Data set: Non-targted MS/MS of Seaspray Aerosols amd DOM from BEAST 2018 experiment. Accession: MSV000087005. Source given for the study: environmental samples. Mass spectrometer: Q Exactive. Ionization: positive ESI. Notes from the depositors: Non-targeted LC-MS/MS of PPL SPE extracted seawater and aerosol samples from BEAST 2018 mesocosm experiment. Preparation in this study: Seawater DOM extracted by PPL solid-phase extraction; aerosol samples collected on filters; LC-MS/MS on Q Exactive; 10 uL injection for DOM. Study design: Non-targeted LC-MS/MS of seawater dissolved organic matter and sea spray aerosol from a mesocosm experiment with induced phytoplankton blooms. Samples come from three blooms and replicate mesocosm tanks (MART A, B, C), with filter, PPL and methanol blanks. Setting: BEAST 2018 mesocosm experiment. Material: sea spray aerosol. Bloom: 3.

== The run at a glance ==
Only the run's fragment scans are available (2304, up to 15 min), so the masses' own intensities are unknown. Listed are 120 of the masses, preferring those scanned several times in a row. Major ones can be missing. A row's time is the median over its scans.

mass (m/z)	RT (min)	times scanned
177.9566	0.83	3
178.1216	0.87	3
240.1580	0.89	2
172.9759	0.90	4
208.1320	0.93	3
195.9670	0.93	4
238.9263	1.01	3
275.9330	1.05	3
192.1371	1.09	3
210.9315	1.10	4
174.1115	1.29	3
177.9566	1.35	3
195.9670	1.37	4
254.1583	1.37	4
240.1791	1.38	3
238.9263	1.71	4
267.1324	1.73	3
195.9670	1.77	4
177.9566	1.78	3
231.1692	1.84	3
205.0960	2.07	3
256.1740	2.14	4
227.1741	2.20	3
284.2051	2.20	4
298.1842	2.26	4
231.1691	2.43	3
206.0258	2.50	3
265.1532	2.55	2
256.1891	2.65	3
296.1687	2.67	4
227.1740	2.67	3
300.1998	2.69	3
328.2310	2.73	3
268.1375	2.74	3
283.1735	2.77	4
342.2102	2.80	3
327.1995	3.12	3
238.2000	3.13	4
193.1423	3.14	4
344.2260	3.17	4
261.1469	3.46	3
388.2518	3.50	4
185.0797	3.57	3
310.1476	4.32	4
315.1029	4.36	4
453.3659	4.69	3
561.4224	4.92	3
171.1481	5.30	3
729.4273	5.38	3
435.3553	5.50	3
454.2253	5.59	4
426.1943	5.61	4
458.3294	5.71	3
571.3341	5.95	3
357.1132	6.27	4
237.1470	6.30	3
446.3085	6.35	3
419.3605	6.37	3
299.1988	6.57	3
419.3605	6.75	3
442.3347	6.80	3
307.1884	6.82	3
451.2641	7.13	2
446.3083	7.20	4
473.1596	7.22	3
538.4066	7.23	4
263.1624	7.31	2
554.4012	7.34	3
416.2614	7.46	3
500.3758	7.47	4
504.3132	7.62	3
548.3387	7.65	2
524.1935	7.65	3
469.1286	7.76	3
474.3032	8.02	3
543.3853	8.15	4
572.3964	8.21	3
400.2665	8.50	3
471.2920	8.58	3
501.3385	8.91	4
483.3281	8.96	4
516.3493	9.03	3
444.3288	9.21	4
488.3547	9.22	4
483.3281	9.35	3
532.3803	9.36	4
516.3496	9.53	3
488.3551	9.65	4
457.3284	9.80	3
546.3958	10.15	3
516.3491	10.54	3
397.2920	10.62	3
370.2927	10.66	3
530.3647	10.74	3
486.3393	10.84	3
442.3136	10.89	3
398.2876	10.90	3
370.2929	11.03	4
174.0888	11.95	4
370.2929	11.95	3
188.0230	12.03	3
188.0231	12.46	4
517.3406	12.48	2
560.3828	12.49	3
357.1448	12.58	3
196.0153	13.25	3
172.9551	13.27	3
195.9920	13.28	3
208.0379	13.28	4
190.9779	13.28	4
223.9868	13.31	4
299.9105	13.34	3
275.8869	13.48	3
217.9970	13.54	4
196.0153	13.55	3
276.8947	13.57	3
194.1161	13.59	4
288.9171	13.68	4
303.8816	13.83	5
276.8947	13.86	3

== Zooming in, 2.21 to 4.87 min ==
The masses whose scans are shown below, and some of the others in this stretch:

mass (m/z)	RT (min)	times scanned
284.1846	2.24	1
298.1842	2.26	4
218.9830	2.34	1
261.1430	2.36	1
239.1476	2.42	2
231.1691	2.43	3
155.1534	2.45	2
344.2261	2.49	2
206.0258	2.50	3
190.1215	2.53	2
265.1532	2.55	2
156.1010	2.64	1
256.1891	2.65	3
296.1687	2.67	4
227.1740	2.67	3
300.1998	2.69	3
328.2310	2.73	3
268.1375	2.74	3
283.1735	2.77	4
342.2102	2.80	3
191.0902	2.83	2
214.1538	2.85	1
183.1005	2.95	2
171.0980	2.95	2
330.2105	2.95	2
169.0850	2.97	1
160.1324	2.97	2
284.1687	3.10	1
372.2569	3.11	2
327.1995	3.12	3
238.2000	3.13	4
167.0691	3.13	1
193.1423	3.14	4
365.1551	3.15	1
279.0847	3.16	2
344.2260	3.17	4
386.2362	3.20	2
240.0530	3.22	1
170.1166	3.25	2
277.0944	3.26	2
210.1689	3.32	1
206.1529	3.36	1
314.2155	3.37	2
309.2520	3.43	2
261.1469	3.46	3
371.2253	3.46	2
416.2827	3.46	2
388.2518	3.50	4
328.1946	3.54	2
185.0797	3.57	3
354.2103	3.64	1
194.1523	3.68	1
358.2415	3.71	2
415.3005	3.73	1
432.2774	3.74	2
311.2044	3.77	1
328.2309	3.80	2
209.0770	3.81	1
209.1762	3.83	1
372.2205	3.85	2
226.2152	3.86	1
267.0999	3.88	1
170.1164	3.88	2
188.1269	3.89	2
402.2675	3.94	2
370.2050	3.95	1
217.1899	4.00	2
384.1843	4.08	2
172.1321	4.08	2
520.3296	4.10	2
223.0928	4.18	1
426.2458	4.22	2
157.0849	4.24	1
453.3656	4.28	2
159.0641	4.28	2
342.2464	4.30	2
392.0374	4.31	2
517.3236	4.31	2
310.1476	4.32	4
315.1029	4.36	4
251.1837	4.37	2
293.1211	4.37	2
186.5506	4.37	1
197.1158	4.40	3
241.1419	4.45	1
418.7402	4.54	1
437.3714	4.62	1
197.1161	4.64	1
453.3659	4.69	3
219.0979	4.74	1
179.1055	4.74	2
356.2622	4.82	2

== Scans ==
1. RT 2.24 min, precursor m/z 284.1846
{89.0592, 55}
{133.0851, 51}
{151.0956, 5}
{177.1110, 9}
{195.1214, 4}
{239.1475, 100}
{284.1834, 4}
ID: Fragments with one fitting formula: 133.0851 C6H13O3+, 89.0592 C4H9O2+. Often a marker: 133.0851 (polyethylene glycol unit), 89.0592 (polyethylene glycol unit); isomers are possible. Formula: undetermined. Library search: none.

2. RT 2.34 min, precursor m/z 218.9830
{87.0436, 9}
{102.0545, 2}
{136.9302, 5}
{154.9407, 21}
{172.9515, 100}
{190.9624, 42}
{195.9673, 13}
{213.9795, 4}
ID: Likely inorganic or metal-containing ion.

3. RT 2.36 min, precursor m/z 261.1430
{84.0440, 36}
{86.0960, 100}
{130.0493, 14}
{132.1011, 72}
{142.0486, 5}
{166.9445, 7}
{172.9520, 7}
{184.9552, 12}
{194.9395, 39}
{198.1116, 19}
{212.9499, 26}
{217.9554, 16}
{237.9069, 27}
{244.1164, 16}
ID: Tentatively gamma-Glutamylleucine, CC(C)CC(NC(=O)CCC(N)C(=O)O)C(=O)O or a related isomer (C11H20N2O5, [M+H]+). Class: Carboxylic acids and derivatives.
Annotated peaks:
84.0440 C4H6NO+ (loss of C7H15NO4)
86.0960 C5H12N+ (loss of C6H9NO5)
130.0493 C5H8NO3+ (loss of C6H13NO2)
132.1011 C6H14NO2+ (loss of C5H7NO3)
142.0486 C6H8NO3+ (loss of C5H13NO2)
198.1116 C10H16NO3+ (loss of CH5NO2)
244.1164 C11H18NO5+ (loss of NH3)

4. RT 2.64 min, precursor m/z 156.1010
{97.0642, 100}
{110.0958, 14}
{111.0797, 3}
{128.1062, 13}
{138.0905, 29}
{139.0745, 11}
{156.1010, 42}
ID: [M+H]+ of C8H13NO2; best candidate, uncertain: Bemegride, CCC1(C)CC(=O)NC(=O)C1.
Annotated peaks:
97.0642 C6H9O+ (loss of C2H5NO)
110.0958 C7H12N+ (loss of CH2O2)
128.1062 C7H14NO+ (loss of CO)
138.0905 C8H12NO+ (loss of H2O)
139.0745 C8H11O2+ (loss of NH3)
156.1010 C8H14NO2+ precursor
Candidates for C8H13NO2 [M+H]+, with the chance of each:
Bemegride, CCC1(C)CC(=O)NC(=O)C1 61%
4-propan-2-ylpiperidine-2,6-dione, CC(C)C1CC(=O)NC(=O)C1 7%
3-ethyl-4-methylpiperidine-2,6-dione, CCC1C(=O)NC(=O)CC1C 4%
4,4-dimethylazepane-2,7-dione, CC1(C)CCC(=O)NC(=O)C1 3%
none of these 25%

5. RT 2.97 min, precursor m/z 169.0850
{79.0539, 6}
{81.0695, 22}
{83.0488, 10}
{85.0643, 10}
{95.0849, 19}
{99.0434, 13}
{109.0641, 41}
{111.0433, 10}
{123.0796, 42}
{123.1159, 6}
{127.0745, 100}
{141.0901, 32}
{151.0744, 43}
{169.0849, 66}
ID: Ion formula probably C9H13O3+. This spectrum alone may not be enough to confirm it.
Annotated peaks:
79.0539 C6H7+ (loss of C3H6O3)
81.0695 C6H9+ (loss of C3H4O3)
83.0488 C5H7O+ (loss of C4H6O2)
85.0643 C5H9O+ (loss of C4H4O2)
95.0849 C7H11+ (loss of C2H2O3)
99.0434 C5H7O2+ (loss of C4H6O)
109.0641 C7H9O+ (loss of C2H4O2)
111.0433 C6H7O2+ (loss of C3H6O)
123.0796 C8H11O+ (loss of CH2O2)
127.0745 C7H11O2+ (loss of C2H2O)
141.0901 C8H13O2+ (loss of CO)
151.0744 C9H11O2+ (loss of H2O)
169.0849 C9H13O3+ precursor

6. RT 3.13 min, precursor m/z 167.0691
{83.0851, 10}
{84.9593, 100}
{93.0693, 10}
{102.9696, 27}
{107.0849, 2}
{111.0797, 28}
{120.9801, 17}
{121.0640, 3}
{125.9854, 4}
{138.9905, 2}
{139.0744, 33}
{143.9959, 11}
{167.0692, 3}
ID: The ion is C9H11O3+. Much of the strong signal is not assigned to this ion.

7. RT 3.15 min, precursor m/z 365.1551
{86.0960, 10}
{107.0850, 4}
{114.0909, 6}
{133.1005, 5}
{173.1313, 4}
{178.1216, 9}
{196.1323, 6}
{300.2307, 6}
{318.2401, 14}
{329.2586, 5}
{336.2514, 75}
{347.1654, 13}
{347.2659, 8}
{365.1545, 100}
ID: Fragments with one fitting formula: 173.1313 C13H17+, 133.1005 C10H13+, 114.0909 C6H12NO+, 107.0850 C8H11+, 86.0960 C5H12N+. Formula: undetermined. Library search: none.

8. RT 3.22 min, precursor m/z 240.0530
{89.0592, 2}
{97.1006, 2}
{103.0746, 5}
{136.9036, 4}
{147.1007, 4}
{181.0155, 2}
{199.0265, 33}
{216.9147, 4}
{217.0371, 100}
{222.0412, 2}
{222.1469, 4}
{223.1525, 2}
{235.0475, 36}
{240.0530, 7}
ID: Likely metal adduct ion.

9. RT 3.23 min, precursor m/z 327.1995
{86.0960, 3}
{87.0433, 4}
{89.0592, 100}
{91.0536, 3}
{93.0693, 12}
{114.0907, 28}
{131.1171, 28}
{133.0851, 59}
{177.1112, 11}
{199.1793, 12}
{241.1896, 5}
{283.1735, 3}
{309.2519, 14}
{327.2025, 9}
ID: heptaethylene glycol, OCCOCCOCCOCCOCCOCCOCCO; C14H30O8, [M+H]+. No standard was run. Class: Organooxygen compounds.
Annotated peaks:
89.0592 C4H9O2+ (piece *CCOCCO)
93.0693 C7H9+
133.0851 C6H13O3+ (piece *CCOCCOCCO)
177.1112 C8H17O4+ (piece *CCOCCOCCOCCO)
327.2025 C14H31O8+ precursor
Candidates for C14H30O8 [M+H]+, with the chance of each:
heptaethylene glycol, OCCOCCOCCOCCOCCOCCOCCO 91%
none of these 9%

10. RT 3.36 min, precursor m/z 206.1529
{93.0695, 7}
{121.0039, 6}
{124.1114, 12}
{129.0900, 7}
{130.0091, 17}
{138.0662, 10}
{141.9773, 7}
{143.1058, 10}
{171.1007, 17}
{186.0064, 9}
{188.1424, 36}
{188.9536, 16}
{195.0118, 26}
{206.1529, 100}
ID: C13H20NO+; most likely C13H19NO as [M+H]+. No structure assigned.

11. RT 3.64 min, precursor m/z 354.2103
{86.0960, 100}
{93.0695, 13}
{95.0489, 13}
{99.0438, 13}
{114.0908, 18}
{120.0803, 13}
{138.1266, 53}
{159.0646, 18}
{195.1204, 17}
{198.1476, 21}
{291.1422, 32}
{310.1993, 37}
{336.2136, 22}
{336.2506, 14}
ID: Fragments with one fitting formula: 138.1266 C9H16N+, 120.0803 C8H10N+, 114.0908 C6H12NO+, 99.0438 C5H7O2+, 95.0489 C6H7O+, 93.0695 C7H9+, 86.0960 C5H12N+. Often a marker: 86.0960 (leucine or isoleucine immonium); isomers are possible. Formula: undetermined. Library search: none.

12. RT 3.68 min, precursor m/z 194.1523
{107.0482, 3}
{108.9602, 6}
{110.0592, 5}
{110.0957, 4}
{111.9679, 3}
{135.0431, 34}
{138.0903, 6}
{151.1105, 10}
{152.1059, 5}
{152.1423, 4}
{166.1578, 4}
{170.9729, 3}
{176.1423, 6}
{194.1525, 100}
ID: Ion formula probably C12H20NO+. This spectrum alone may not be enough to confirm it.
Annotated peaks:
107.0482 C7H7O+ (loss of C5H13N)
110.0592 C6H8NO+ (loss of C6H12)
110.0957 C7H12N+ (loss of C5H8O)
138.0903 C8H12NO+ (loss of C4H8)
151.1105 C10H15O+ (loss of C2H5N)
152.1059 C9H14NO+ (loss of C3H6)
152.1423 C10H18N+ (loss of C2H2O)
166.1578 C11H20N+ (loss of CO)
176.1423 C12H18N+ (loss of H2O)
194.1525 C12H20NO+ precursor

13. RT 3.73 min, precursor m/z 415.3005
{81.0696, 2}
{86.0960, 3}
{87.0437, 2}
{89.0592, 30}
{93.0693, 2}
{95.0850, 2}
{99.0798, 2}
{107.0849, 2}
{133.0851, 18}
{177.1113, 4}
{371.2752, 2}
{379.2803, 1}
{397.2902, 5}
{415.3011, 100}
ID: Losses from the precursor: H2O to 397.2902. Fragments with one fitting formula: 133.0851 C6H13O3+, 107.0849 C8H11+, 99.0798 C6H11O+, 95.0850 C7H11+, 93.0693 C7H9+, 89.0592 C4H9O2+, 87.0437 C4H7O2+, 86.0960 C5H12N+, 81.0696 C6H9+. Often a marker: 133.0851 (polyethylene glycol unit), 89.0592 (polyethylene glycol unit); isomers are possible. Formula: undetermined. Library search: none.

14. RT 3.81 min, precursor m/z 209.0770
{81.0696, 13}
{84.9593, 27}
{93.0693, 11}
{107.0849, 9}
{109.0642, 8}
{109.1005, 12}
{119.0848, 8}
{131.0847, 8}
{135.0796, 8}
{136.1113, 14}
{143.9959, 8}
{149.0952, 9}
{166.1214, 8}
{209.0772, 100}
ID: Fragments with one fitting formula: 109.1005 C8H13+, 109.0642 C7H9O+, 107.0849 C8H11+, 93.0693 C7H9+, 81.0696 C6H9+. Formula: undetermined. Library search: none.

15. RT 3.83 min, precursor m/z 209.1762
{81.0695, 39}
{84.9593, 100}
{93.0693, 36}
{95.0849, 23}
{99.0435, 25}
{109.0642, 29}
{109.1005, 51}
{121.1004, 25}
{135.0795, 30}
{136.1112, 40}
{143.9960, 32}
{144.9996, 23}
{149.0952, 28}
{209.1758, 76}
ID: Fragments with one fitting formula: 136.1112 C9H14N+. Formula: undetermined. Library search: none.

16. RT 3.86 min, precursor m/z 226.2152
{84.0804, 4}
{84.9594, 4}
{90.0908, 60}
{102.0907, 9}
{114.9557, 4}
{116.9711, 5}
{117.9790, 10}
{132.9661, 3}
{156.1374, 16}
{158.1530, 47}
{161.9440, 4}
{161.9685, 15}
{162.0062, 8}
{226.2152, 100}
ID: The ion is C14H28NO+. This scan alone may not settle the call.
Annotated peaks:
84.0804 C5H10N+ (loss of C9H18O)
90.0908 C4H12NO+ (loss of C10H16)
102.0907 C5H12NO+ (loss of C9H16)
156.1374 C9H18NO+ (loss of C5H10)
158.1530 C9H20NO+ (loss of C5H8)
226.2152 C14H28NO+ precursor

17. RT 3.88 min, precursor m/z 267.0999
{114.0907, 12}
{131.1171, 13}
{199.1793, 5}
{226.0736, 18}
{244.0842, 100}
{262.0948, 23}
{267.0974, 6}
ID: Fragments with one fitting formula: 131.1171 C6H15N2O+, 114.0907 C6H12NO+. Formula: undetermined. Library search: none.

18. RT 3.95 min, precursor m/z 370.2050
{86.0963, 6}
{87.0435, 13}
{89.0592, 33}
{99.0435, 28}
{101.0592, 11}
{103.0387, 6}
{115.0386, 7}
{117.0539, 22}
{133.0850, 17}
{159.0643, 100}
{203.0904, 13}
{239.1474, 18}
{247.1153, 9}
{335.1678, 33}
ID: Losses from the precursor: H2O + NH3 to 335.1678. Ranked ion formulas (unconfirmed): C15H32NO9+, score 0.82. Under C15H32NO9+: fragments: 335.1678 C15H27O8+, 239.1474 C10H23O6+, 203.0904 C9H15O5+, 159.0643 C7H11O4+, 133.0850 C6H13O3+, 117.0539 C5H9O3+, 115.0386 C5H7O3+, 103.0387 C4H7O3+, 101.0592 C5H9O2+, 99.0435 C5H7O2+, 89.0592 C4H9O2+, 87.0435 C4H7O2+. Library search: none.

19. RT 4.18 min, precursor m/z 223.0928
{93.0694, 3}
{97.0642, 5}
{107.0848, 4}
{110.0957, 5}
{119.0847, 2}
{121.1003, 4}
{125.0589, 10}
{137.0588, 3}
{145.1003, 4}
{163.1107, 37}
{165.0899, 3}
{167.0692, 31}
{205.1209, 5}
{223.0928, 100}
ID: C10H16NaO4+; most likely C10H16O4 as [M+Na]+. No structure assigned.

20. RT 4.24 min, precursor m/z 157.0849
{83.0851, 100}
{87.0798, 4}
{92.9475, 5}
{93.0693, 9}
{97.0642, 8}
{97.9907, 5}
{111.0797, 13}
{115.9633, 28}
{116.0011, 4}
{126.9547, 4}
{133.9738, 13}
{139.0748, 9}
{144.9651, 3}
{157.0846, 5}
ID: C8H13O3+; most likely C8H12O3 as [M+H]+. No structure assigned.
Annotated peaks:
83.0851 C6H11+ (loss of C2H2O3)
87.0798 C5H11O+ (loss of C3H2O2)
93.0693 C7H9+ (loss of CH2O2 + H2O)
97.0642 C6H9O+ (loss of C2H4O2)
111.0797 C7H11O+ (loss of CH2O2)
139.0748 C8H11O2+ (loss of H2O)
157.0846 C8H13O3+ precursor
Candidates for C8H12O3 [M+H]+, with the chance of each:
3,3,5-trimethyloxane-2,6-dione, CC1CC(C)(C)C(=O)OC1=O 18%
3-methyl-3-propyloxolane-2,5-dione, CCCC1(C)CC(=O)OC1=O 6%
3-methyl-4-propan-2-yloxolane-2,5-dione, CC(C)C1C(=O)OC(=O)C1C 6%
3,3,4-trimethyloxane-2,6-dione, CC1CC(=O)OC(=O)C1(C)C 4%
none of these 66%

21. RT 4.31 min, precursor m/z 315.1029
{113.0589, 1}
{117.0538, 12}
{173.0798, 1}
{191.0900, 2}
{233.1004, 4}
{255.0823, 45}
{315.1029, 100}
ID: C12H20NaO8+; most likely C12H20O8 as [M+Na]+. No structure assigned. Class: Glycerolipids.
Annotated peaks:
117.0538 C5H9O3+ (loss of C7H11NaO5)
233.1004 C10H17O6+ (loss of C2H3NaO2)
255.0823 C10H16NaO6+ (loss of C2H4O2)
315.1029 C12H20NaO8+ precursor
Candidates for C12H20O8 [M+Na]+, with the chance of each:
[3-(2,3-diacetyloxypropoxy)-2-hydroxypropyl] acetate, CC(=O)OCC(O)COCC(COC(C)=O)OC(C)=O 33%
CC(=O)OCC(COCC(CO)OC(C)=O)OC(C)=O 16%
[2-(2,3-diacetyloxypropoxy)-3-hydroxypropyl] acetate, CC(=O)OCC(CO)OCC(COC(C)=O)OC(C)=O 9%
[3-acetyloxy-2-(2-acetyloxy-1-methoxyethoxy)propyl] acetate, COC(COC(C)=O)OC(COC(C)=O)COC(C)=O 3%
none of these 39%

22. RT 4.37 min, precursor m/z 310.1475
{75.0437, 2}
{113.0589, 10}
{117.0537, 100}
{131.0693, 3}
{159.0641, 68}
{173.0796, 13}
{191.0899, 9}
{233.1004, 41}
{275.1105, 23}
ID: Appears at about the same time as scan 21, and together they fit one molecule, C12H20O8, as [M+Na]+ there and [M+NH4]+ here. So this ion is probably C12H24NO8+.
Annotated peaks:
113.0589 C6H9O2+ (loss of C6H15NO6)
117.0537 C5H9O3+ (loss of C7H15NO5)
159.0641 C7H11O4+ (loss of C5H13NO4)
173.0796 C8H13O4+ (loss of C4H11NO4)
191.0899 C8H15O5+ (loss of C4H9NO3)
233.1004 C10H17O6+ (loss of C2H7NO2)
275.1105 C12H19O7+ (loss of H2O + NH3)

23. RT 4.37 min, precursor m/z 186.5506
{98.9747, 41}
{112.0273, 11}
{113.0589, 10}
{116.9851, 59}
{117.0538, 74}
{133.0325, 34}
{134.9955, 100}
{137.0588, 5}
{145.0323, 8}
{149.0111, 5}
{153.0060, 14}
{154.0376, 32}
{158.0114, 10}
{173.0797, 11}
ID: Formula: undetermined. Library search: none.

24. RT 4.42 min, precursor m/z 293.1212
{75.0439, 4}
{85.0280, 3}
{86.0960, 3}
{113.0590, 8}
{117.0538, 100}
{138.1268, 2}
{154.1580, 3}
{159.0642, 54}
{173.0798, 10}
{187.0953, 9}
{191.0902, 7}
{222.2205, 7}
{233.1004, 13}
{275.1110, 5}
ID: Elutes with scan 21, and together they fit one molecule, C12H20O8, as [M+Na]+ there and [M+H]+ here. That would make the ion C12H21O8+.
Annotated peaks:
113.0590 C6H9O2+ (loss of C6H12O6)
117.0538 C5H9O3+ (loss of C7H12O5)
159.0642 C7H11O4+ (loss of C5H10O4)
173.0798 C8H13O4+ (loss of C4H8O4)
187.0953 C9H15O4+ (loss of C3H6O4)
191.0902 C8H15O5+ (loss of C4H6O3)
233.1004 C10H17O6+ (loss of C2H4O2)
275.1110 C12H19O7+ (loss of H2O)
Candidates for C12H20O8 [M+H]+, with the chance of each:
[3-(2,3-diacetyloxypropoxy)-2-hydroxypropyl] acetate, CC(=O)OCC(O)COCC(COC(C)=O)OC(C)=O 18%
CC(=O)OCC(COCC(CO)OC(C)=O)OC(C)=O 15%
[2-(2,3-diacetyloxypropoxy)-3-hydroxypropyl] acetate, CC(=O)OCC(CO)OCC(COC(C)=O)OC(C)=O 10%
none of these 57%

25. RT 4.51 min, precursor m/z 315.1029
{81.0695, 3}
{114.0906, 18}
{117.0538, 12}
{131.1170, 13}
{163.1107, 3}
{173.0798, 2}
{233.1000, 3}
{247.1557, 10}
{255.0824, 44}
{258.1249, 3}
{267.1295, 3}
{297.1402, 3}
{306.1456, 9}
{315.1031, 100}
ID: C12H20NaO8+; most likely C12H20O8 as [M+Na]+. No structure assigned. Class: Glycerolipids.
Annotated peaks:
81.0695 C6H9+
117.0538 C5H9O3+ (loss of C7H11NaO5)
163.1107 C11H15O+
173.0798 C8H13O4+ (loss of C4H7NaO4)
233.1000 C10H17O6+ (loss of C2H3NaO2)
255.0824 C10H16NaO6+ (loss of C2H4O2)
315.1031 C12H20NaO8+ precursor
Candidates for C12H20O8 [M+Na]+, with the chance of each:
[3-(2,3-diacetyloxypropoxy)-2-hydroxypropyl] acetate, CC(=O)OCC(O)COCC(COC(C)=O)OC(C)=O 23%
CC(=O)OCC(COCC(CO)OC(C)=O)OC(C)=O 15%
[2-(2,3-diacetyloxypropoxy)-3-hydroxypropyl] acetate, CC(=O)OCC(CO)OCC(COC(C)=O)OC(C)=O 7%
[3-acetyloxy-2-(2-acetyloxy-1-methoxyethoxy)propyl] acetate, COC(COC(C)=O)OC(COC(C)=O)COC(C)=O 6%
2,3-diacetyloxypropyl 3,4-dihydroxypentanoate, CC(=O)OCC(COC(=O)CC(O)C(C)O)OC(C)=O 3%
none of these 46%

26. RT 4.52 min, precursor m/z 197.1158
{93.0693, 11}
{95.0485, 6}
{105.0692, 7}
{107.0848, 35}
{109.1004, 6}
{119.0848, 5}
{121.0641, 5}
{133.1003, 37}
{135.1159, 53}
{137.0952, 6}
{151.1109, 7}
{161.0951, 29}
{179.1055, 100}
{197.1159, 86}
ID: Level 2: Loliolide | C11H16O3 | [M+H]+ | C1(C)(C)CC(O)CC2(C)OC(=O)C=C12. (Organoheterocyclic compounds > Benzofurans).
Annotated peaks:
93.0693 C7H9+ (loss of C4H8O3)
95.0485 C6H7O+ (loss of C5H10O2)
105.0692 C8H9+ (loss of C3H8O3)
107.0848 C8H11+ (loss of C3H6O3)
109.1004 C8H13+ (loss of C3H4O3)
119.0848 C9H11+ (loss of C2H6O3)
121.0641 C8H9O+ (loss of C3H8O2)
133.1003 C10H13+ (loss of CH2O2 + H2O)
135.1159 C10H15+ (loss of CH2O3)
137.0952 C9H13O+ (loss of C2H4O2)
151.1109 C10H15O+ (loss of CH2O2)
161.0951 C11H13O+ (loss of 2 H2O)
179.1055 C11H15O2+ (loss of H2O)
197.1159 C11H17O3+ precursor

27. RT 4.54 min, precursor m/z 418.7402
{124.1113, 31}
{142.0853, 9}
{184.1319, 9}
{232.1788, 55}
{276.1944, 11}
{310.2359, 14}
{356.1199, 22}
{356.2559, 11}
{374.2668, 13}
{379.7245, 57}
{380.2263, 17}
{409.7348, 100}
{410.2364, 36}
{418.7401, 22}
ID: Fragments with one fitting formula: 142.0853 C7H12NO2+, 124.1113 C8H14N+. Formula: undetermined. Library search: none.

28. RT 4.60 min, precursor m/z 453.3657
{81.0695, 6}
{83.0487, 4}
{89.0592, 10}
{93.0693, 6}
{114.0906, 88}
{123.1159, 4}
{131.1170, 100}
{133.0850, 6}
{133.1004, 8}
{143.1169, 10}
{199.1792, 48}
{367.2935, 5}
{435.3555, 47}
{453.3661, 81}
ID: C26H49N2O4+; most likely C26H48N2O4 as [M+H]+. No structure assigned.
Annotated peaks:
81.0695 C6H9+
83.0487 C5H7O+
93.0693 C7H9+
114.0906 C6H12NO+
123.1159 C9H15+
131.1170 C6H15N2O+
133.1004 C10H13+
143.1169 C7H15N2O+
199.1792 C11H23N2O+
367.2935 C21H39N2O3+ (loss of C5H10O)
435.3555 C26H47N2O3+ (loss of H2O)
453.3661 C26H49N2O4+ precursor

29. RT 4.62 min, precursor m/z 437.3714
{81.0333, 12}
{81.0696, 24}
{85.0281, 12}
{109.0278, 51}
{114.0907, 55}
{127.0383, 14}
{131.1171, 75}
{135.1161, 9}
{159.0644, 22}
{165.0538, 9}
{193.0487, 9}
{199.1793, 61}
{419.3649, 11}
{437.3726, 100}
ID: Ion formula probably C26H49N2O3+.
Annotated peaks:
81.0333 C5H5O+
81.0696 C6H9+
85.0281 C4H5O2+
109.0278 C6H5O2+
114.0907 C6H12NO+
127.0383 C6H7O3+
131.1171 C6H15N2O+
135.1161 C10H15+
165.0538 C9H9O3+
199.1793 C11H23N2O+
437.3726 C26H49N2O3+ precursor

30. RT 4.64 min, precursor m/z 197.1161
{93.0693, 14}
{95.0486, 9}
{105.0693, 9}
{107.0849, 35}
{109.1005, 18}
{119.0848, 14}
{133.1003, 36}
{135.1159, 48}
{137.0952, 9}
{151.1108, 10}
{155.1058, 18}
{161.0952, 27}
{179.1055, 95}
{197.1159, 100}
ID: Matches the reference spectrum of Loliolide. Formula C11H16O3, ion [M+H]+, structure CC1(C)CC(O)CC2(C)OC(=O)C=C12.
Annotated peaks:
93.0693 C7H9+ (loss of C4H8O3)
95.0486 C6H7O+ (loss of C5H10O2)
105.0693 C8H9+ (loss of C3H8O3)
107.0849 C8H11+ (loss of C3H6O3)
109.1005 C8H13+ (loss of C3H4O3)
119.0848 C9H11+ (loss of C2H6O3)
133.1003 C10H13+ (loss of CH2O2 + H2O)
135.1159 C10H15+ (loss of CH2O3)
137.0952 C9H13O+ (loss of C2H4O2)
151.1108 C10H15O+ (loss of CH2O2)
161.0952 C11H13O+ (loss of 2 H2O)
179.1055 C11H15O2+ (loss of H2O)
197.1159 C11H17O3+ precursor

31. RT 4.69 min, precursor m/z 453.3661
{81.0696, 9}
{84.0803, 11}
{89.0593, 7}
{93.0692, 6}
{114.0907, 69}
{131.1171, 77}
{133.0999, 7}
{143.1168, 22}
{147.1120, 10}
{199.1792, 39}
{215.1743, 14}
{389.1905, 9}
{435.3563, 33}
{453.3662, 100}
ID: C26H49N2O4+; most likely C26H48N2O4 as [M+H]+. No structure assigned.
Annotated peaks:
81.0696 C6H9+
84.0803 C5H10N+
93.0692 C7H9+
114.0907 C6H12NO+
131.1171 C6H15N2O+
133.0999 C10H13+
143.1168 C7H15N2O+
147.1120 C6H15N2O2+
199.1792 C11H23N2O+
215.1743 C11H23N2O2+
435.3563 C26H47N2O3+ (loss of H2O)
453.3662 C26H49N2O4+ precursor

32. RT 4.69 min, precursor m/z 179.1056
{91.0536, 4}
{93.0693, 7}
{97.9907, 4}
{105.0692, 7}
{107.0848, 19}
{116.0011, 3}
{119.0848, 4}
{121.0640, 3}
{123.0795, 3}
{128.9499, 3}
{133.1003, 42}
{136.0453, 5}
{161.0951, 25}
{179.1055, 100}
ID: The ion is C11H15O2+.
Annotated peaks:
91.0536 C7H7+ (loss of C4H8O2)
93.0693 C7H9+ (loss of C4H6O2)
105.0692 C8H9+ (loss of C3H6O2)
107.0848 C8H11+ (loss of C3H4O2)
119.0848 C9H11+ (loss of C2H4O2)
121.0640 C8H9O+ (loss of C3H6O)
123.0795 C8H11O+ (loss of C3H4O)
133.1003 C10H13+ (loss of CH2O2)
161.0951 C11H13O+ (loss of H2O)
179.1055 C11H15O2+ precursor

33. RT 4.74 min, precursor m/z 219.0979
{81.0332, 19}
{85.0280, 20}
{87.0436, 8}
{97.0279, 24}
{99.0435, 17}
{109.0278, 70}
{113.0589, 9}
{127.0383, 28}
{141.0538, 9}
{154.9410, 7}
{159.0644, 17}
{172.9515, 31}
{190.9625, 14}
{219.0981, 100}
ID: Likely Loliolide, CC1(C)CC(O)CC2(C)OC(=O)C=C12 (C11H16O3, [M+Na]+). Another ion of the same compound would help confirm this.
Annotated peaks:
81.0332 C5H5O+ (loss of C6H11NaO2)
85.0280 C4H5O2+ (loss of C7H11NaO)
87.0436 C4H7O2+ (loss of C7H9NaO)
97.0279 C5H5O2+ (loss of C6H11NaO)
99.0435 C5H7O2+ (loss of C6H9NaO)
109.0278 C6H5O2+ (loss of C5H11NaO)
113.0589 C6H9O2+ (loss of C5H7NaO)
127.0383 C6H7O3+ (loss of C5H9Na)
141.0538 C7H9O3+ (loss of C4H7Na)
219.0981 C11H16NaO3+ precursor

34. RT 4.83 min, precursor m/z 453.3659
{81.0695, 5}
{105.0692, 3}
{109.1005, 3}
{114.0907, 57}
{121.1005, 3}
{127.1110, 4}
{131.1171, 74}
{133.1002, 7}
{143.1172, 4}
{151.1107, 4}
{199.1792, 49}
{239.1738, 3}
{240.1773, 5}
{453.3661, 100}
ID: The ion is C26H49N2O4+.
Annotated peaks:
81.0695 C6H9+
114.0907 C6H12NO+
121.1005 C9H13+
127.1110 C8H15O+
131.1171 C6H15N2O+
133.1002 C10H13+
143.1172 C7H15N2O+
151.1107 C10H15O+
199.1792 C11H23N2O+
239.1738 C13H23N2O2+
453.3661 C26H49N2O4+ precursor

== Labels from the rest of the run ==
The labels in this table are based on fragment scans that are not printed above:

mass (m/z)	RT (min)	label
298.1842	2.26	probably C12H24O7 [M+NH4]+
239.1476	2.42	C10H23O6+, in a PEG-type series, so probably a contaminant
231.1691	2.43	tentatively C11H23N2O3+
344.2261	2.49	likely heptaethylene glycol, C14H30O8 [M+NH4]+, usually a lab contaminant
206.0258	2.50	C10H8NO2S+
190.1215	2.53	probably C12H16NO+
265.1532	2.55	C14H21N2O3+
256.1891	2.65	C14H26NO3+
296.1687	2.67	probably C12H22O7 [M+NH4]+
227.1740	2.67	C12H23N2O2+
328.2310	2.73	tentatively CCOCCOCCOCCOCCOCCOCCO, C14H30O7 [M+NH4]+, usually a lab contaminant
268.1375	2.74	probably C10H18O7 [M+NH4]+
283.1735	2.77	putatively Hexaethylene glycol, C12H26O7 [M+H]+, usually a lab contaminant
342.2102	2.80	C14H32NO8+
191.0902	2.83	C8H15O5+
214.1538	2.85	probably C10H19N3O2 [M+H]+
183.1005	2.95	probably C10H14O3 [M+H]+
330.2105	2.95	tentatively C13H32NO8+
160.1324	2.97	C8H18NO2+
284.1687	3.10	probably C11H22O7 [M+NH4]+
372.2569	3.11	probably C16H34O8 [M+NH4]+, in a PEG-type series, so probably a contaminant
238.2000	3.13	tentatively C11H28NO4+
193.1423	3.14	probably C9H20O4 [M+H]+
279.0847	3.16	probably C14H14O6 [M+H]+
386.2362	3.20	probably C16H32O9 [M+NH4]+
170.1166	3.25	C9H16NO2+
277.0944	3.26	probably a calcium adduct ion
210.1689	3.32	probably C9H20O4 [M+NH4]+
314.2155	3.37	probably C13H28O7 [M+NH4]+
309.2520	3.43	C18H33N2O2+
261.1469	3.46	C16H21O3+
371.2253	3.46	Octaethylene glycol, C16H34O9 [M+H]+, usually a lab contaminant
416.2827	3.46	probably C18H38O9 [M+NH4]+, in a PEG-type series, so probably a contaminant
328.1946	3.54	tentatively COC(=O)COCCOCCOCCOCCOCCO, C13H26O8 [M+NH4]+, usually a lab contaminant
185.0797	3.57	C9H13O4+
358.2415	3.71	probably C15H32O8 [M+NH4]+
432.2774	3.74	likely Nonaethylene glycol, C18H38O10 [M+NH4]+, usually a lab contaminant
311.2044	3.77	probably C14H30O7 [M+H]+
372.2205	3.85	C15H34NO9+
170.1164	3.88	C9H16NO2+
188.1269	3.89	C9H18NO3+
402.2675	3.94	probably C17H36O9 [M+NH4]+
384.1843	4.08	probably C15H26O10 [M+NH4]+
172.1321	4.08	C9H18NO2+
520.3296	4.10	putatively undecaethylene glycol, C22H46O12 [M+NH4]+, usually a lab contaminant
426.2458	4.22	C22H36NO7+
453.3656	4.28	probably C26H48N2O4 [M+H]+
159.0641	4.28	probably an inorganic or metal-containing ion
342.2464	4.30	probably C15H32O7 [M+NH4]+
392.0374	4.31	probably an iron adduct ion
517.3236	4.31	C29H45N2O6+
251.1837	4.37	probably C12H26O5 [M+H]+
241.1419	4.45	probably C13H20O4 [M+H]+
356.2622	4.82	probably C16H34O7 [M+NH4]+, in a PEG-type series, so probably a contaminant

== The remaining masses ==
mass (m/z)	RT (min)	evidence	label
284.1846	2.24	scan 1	no label
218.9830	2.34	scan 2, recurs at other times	probably an inorganic or metal-containing ion (perhaps background, or a peak's tail)
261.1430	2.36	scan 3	tentatively gamma-Glutamylleucine or an isomer, C11H20N2O5 [M+H]+
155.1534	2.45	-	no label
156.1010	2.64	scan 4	tentatively Bemegride, C8H13NO2 [M+H]+
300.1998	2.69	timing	probably [M+NH4]+ of the molecule that gives 283.1735 (putatively Hexaethylene glycol), usually a lab contaminant
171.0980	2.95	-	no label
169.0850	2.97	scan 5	tentatively C9H13O3+
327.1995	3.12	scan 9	heptaethylene glycol, C14H30O8 [M+H]+, usually a lab contaminant
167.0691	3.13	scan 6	probably C9H11O3+ (the spectrum may be mixed)
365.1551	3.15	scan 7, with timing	probably [M+K]+ of the molecule that gives 327.1995 (heptaethylene glycol), usually a lab contaminant
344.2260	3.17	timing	probably [M+NH4]+ of the molecule that gives 327.1995 (heptaethylene glycol), usually a lab contaminant
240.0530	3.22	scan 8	probably a metal adduct ion
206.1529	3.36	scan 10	probably C13H19NO [M+H]+
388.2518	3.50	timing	probably [M+NH4]+ of the molecule that gives 371.2253 (Octaethylene glycol), usually a lab contaminant
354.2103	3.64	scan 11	no label
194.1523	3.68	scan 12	tentatively C12H20NO+
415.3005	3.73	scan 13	no label
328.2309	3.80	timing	probably [M+NH4]+ of the molecule that gives 311.2044 (C14H30O7)
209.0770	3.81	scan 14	no label
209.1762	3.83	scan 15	no label
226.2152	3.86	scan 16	probably C14H28NO+
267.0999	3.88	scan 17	no label
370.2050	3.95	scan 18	no label
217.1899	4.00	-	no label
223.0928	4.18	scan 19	probably C10H16O4 [M+Na]+
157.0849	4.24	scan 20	probably C8H12O3 [M+H]+
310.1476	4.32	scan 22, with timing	probably [M+NH4]+ of the molecule that gives 293.1211 (C12H20O8)
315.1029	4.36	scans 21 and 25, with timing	probably [M+Na]+ of the molecule that gives 293.1211 (C12H20O8)
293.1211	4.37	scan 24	probably C12H20O8 [M+H]+
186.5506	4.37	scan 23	no label
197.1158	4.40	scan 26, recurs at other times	putatively Loliolide, C11H16O3 [M+H]+ (perhaps background, or a peak's tail)
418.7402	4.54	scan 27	no label
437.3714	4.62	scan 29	tentatively C26H49N2O3+
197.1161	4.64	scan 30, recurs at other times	putatively Loliolide, C11H16O3 [M+H]+ (perhaps background, or a peak's tail)
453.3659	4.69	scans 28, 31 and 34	probably C26H48N2O4 [M+H]+
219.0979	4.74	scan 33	likely Loliolide, C11H16O3 [M+Na]+
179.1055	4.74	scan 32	C11H15O2+

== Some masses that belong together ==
- At 2.77 min, 2 masses probably come from one molecule, putatively Hexaethylene glycol (C12H26O7), usually a lab contaminant: 283.1735 [M+H]+ and 300.1998 [M+NH4]+.
- At 3.12 min, 3 masses probably come from one molecule, heptaethylene glycol (C14H30O8), usually a lab contaminant: 327.1995 [M+H]+, 344.2260 [M+NH4]+ and 365.1551 [M+K]+.
- At 3.46 min, 2 masses probably come from one molecule, Octaethylene glycol (C16H34O9), usually a lab contaminant: 371.2253 [M+H]+ and 388.2518 [M+NH4]+.
- At 3.77 min, 2 masses probably come from one molecule, C14H30O7: 311.2044 [M+H]+ and 328.2309 [M+NH4]+.
- At 4.37 min, 3 masses probably come from one molecule, C12H20O8: 293.1211 [M+H]+, 315.1029 [M+Na]+ and 310.1476 [M+NH4]+.